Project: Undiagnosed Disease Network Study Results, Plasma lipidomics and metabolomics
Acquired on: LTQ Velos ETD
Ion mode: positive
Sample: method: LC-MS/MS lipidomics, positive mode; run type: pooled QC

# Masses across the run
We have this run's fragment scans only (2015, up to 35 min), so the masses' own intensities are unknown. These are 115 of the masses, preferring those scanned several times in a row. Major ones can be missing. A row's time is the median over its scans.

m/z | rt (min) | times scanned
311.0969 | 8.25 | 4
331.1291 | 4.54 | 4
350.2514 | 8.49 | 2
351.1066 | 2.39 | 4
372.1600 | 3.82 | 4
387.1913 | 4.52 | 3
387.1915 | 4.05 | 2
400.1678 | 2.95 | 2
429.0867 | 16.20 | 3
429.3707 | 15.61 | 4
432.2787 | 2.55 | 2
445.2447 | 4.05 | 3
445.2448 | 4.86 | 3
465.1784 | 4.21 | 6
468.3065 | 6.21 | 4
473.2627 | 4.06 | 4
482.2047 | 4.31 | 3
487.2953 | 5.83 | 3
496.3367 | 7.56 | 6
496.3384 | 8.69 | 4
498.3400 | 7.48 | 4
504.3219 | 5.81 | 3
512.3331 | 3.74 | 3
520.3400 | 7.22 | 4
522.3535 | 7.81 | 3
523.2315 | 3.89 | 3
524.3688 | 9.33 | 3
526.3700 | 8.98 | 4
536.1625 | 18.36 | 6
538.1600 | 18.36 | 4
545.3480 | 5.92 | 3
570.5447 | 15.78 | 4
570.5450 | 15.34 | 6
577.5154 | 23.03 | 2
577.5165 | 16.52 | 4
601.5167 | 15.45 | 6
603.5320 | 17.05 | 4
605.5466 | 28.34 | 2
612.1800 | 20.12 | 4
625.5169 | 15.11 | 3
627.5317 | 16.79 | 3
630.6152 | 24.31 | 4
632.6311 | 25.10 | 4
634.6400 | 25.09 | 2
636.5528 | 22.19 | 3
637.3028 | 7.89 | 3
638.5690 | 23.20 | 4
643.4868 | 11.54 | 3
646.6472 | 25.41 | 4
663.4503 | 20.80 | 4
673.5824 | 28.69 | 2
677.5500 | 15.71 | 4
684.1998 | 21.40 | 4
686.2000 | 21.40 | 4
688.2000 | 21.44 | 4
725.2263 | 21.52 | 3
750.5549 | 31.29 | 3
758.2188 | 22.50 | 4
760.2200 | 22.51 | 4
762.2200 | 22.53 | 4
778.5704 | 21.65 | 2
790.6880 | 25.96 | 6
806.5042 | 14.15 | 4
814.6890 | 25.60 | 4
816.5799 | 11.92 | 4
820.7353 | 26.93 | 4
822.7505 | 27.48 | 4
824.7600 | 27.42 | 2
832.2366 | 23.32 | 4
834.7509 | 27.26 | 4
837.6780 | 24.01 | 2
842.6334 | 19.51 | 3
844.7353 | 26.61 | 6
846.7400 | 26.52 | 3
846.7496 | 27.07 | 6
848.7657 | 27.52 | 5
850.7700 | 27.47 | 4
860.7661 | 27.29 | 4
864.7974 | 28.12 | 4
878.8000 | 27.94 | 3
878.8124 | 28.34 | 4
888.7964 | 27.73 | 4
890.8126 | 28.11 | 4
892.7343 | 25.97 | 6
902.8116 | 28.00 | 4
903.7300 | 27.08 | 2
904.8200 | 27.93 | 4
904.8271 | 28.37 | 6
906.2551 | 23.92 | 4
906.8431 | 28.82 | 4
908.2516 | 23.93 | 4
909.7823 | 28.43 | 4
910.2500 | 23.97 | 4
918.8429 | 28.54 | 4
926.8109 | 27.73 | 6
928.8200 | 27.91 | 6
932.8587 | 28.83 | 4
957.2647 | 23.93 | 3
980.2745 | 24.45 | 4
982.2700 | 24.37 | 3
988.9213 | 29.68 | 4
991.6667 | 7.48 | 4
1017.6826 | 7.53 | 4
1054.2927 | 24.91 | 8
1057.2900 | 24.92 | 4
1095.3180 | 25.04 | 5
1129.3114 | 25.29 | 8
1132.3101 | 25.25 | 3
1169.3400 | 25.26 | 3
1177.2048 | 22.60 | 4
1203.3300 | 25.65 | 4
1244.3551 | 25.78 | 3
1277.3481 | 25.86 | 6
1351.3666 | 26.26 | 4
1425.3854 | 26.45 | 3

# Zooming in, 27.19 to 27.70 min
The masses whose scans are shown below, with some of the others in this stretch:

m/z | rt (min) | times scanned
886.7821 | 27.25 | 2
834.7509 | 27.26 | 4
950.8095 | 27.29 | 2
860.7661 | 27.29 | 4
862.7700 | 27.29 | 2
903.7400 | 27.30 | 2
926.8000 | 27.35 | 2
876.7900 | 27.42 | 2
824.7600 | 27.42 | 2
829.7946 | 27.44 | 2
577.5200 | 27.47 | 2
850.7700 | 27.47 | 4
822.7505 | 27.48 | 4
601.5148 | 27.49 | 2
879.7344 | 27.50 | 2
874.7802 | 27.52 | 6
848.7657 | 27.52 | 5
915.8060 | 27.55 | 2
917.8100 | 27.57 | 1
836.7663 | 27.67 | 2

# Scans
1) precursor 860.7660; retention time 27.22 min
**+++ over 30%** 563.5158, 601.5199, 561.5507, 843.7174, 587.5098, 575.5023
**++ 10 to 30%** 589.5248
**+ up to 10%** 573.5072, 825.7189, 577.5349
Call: The ion is C54H102NO6+.

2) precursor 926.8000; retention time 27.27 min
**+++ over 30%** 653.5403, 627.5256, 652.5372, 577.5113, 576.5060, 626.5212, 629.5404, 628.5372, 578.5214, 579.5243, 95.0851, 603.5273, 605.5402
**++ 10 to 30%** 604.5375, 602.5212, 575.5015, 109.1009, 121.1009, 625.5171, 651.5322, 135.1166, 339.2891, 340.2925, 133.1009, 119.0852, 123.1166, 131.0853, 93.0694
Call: The ion is C59H106NO6+. The selected precursor is its M+2 isotope peak.

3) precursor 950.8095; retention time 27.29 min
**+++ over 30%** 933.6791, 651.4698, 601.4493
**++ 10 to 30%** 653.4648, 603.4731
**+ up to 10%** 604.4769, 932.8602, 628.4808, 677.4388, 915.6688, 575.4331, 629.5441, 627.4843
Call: Ion formula probably C61H108NO6+. This scan alone may not settle the call. Much of the strong signal is not assigned to this ion.

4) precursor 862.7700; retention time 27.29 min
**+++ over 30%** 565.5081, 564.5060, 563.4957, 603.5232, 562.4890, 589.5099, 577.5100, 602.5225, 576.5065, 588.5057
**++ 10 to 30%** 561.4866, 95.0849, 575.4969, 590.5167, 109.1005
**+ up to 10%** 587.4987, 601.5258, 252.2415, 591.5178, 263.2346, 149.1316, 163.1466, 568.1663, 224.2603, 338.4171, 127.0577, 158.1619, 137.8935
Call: Ion formula probably C54H102NO6+. The selected precursor is its M+2 isotope peak.

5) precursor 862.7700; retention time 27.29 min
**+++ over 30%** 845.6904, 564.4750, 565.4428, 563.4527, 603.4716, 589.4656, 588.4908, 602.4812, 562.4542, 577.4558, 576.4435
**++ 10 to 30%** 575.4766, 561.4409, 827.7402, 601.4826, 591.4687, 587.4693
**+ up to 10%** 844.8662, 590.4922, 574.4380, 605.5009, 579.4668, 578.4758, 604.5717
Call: Ion formula probably C54H102NO6+. The selected precursor is its M+2 isotope peak.

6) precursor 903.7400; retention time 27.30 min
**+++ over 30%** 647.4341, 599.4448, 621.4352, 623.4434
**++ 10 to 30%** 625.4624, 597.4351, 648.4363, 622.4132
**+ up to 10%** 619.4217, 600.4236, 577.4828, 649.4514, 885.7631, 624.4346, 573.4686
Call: The ion is C57H100NaO6+. This scan alone may not settle the call.

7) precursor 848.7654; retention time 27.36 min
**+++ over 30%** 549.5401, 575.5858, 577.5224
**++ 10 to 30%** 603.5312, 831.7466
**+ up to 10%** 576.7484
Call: Ion formula probably C53H102NO6+. This scan alone may not settle the call.

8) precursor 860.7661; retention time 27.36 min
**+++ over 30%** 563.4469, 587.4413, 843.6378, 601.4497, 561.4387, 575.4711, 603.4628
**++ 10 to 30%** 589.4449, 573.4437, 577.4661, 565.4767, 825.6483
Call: Ion formula probably C54H102NO6+. Much of the strong signal is not assigned to this ion.

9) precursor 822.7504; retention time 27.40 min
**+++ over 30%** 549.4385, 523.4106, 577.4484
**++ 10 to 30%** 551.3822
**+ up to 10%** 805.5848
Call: Ion formula probably C51H100NO6+. This scan alone may not settle the call. Much of the strong signal is not assigned to this ion.

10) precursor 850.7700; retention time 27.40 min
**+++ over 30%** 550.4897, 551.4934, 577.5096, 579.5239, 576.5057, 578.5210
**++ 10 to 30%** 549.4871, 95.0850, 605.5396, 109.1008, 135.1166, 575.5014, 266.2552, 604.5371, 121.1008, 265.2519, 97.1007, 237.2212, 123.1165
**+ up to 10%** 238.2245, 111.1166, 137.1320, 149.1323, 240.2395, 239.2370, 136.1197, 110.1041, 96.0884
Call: The ion is C53H102NO6+. The selected precursor is its M+2 isotope peak.

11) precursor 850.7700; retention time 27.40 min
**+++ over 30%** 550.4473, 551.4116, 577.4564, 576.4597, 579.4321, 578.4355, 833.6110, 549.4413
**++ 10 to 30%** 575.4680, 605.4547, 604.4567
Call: Ion formula probably C53H102NO6+. The selected precursor is its M+2 isotope peak.

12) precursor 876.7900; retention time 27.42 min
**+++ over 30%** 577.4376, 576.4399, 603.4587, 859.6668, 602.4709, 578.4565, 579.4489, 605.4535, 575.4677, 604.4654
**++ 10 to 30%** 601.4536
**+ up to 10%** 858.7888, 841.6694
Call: Ion formula probably C55H104NO6+. The selected precursor is its M+2 isotope peak.

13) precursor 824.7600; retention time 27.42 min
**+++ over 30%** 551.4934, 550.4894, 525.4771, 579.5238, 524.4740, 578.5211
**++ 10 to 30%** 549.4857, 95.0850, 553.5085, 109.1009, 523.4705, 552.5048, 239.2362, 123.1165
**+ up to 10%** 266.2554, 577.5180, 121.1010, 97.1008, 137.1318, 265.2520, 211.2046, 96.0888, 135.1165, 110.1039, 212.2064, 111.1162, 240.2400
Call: By mass alone: 137.1318 C10H17+, 123.1165 C9H15+, 121.1010 C9H13+, 109.1009 C8H13+, 97.1008 C7H13+, 95.0850 C7H11+. No formula scored well. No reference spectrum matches.

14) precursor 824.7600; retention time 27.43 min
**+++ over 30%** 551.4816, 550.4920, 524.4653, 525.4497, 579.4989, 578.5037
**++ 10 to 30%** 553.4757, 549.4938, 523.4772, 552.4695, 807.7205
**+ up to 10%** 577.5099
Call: Ion formula probably C51H100NO6+. The selected precursor is its M+2 isotope peak.

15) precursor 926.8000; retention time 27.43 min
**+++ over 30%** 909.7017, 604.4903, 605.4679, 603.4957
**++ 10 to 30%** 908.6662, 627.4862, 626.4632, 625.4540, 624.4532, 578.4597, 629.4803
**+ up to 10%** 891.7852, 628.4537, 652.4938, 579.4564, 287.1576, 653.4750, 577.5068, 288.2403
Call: Ion formula probably C59H106NO6+. The selected precursor is its M+2 isotope peak.

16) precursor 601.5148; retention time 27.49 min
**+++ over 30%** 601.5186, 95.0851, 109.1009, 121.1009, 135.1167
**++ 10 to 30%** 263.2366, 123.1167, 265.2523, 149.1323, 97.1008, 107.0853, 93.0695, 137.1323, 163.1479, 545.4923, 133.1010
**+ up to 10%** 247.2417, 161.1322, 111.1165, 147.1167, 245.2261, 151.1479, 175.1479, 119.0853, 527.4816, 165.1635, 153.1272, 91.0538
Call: C39H69O4+; most likely C39H70O5 as [M+H-H2O]+. No structure assigned.
Peak assignments: m/z 601.5186 C39H69O4+ (precursor); m/z 545.4923 C36H65O3+; m/z 527.4816 C36H63O2+; m/z 265.2523 C18H33O+; m/z 263.2366 C18H31O+; m/z 247.2417 C18H31+; m/z 245.2261 C18H29+; m/z 175.1479 C13H19+; m/z 165.1635 C12H21+; m/z 163.1479 C12H19+; m/z 161.1322 C12H17+; m/z 153.1272 C10H17O+; m/z 151.1479 C11H19+; m/z 149.1323 C11H17+; m/z 147.1167 C11H15+; m/z 137.1323 C10H17+; m/z 135.1167 C10H15+; m/z 133.1010 C10H13+; m/z 123.1167 C9H15+; m/z 121.1009 C9H13+; m/z 119.0853 C9H11+; m/z 111.1165 C8H15+; m/z 109.1009 C8H13+; m/z 107.0853 C8H11+; m/z 97.1008 C7H13+; m/z 95.0851 C7H11+; m/z 93.0695 C7H9+; m/z 91.0538 C7H7+

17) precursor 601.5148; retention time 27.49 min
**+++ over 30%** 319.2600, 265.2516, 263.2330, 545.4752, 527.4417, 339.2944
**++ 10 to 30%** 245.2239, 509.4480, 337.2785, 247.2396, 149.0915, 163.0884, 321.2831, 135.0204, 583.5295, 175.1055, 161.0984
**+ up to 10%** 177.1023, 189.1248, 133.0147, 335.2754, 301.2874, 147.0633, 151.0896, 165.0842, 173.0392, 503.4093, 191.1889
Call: Ion formula probably C39H69O4+.

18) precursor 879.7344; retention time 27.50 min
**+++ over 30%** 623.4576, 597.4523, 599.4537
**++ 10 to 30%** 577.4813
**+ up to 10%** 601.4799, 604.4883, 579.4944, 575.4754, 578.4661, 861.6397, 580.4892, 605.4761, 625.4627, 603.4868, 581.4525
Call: The ion is C55H100NaO6+. This scan alone may not settle the call.

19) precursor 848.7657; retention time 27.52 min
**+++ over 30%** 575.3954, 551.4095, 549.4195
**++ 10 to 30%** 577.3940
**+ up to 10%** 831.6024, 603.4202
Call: The ion is C53H102NO6+. This scan alone may not settle the call. Much of the strong signal is not assigned to this ion.

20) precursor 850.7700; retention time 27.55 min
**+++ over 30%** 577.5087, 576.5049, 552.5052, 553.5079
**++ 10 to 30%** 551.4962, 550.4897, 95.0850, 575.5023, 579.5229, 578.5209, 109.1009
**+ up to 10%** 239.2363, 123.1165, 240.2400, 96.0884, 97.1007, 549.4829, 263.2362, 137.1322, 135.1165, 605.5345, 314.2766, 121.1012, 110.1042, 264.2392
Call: Ion formula probably C53H102NO6+. The selected precursor is its M+2 isotope peak.

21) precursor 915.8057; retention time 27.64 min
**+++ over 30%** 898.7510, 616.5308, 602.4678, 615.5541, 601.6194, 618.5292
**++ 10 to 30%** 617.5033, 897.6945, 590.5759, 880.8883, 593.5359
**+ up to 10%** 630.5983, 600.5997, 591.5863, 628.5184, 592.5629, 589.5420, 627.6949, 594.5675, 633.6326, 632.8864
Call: Ion formula probably C57H107N2O6+. Another ion of the same compound would help confirm this.

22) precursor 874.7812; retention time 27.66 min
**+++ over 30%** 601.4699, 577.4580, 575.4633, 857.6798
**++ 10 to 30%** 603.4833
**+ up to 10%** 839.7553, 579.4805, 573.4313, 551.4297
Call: Ion formula probably C55H104NO6+. This scan alone may not settle the call. Much of the strong signal is not assigned to this ion.

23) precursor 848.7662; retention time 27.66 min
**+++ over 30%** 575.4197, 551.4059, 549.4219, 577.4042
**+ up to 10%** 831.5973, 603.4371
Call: The ion is C53H102NO6+. This scan alone may not settle the call. Much of the strong signal is not assigned to this ion.

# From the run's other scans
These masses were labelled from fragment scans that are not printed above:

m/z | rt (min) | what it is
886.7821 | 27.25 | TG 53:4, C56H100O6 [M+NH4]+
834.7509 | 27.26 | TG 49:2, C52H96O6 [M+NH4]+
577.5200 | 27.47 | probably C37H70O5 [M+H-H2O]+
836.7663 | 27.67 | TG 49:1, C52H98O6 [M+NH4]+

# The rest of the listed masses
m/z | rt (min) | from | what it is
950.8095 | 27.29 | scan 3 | tentatively C61H108NO6+ (the spectrum may be mixed)
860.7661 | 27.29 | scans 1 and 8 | probably C54H102NO6+
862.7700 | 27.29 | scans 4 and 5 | perhaps an isotope peak of C54H102NO6+
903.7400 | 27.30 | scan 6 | probably C57H100NaO6+
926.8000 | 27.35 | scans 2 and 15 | perhaps an isotope peak of C59H106NO6+
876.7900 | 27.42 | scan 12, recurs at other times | perhaps an isotope peak of C55H104NO6+ (perhaps background, or a peak's tail)
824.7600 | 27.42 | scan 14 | perhaps an isotope peak of C51H100NO6+
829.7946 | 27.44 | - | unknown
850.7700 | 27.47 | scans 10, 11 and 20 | perhaps an isotope peak of C53H102NO6+
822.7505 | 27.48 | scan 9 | tentatively C51H100NO6+ (the spectrum may be mixed)
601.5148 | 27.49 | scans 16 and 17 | probably C39H70O5 [M+H-H2O]+
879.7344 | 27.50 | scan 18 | probably C55H100NaO6+
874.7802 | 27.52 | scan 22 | tentatively C55H104NO6+ (the spectrum may be mixed)
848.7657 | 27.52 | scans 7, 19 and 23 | tentatively C53H102NO6+
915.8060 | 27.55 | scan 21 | tentatively C57H107N2O6+
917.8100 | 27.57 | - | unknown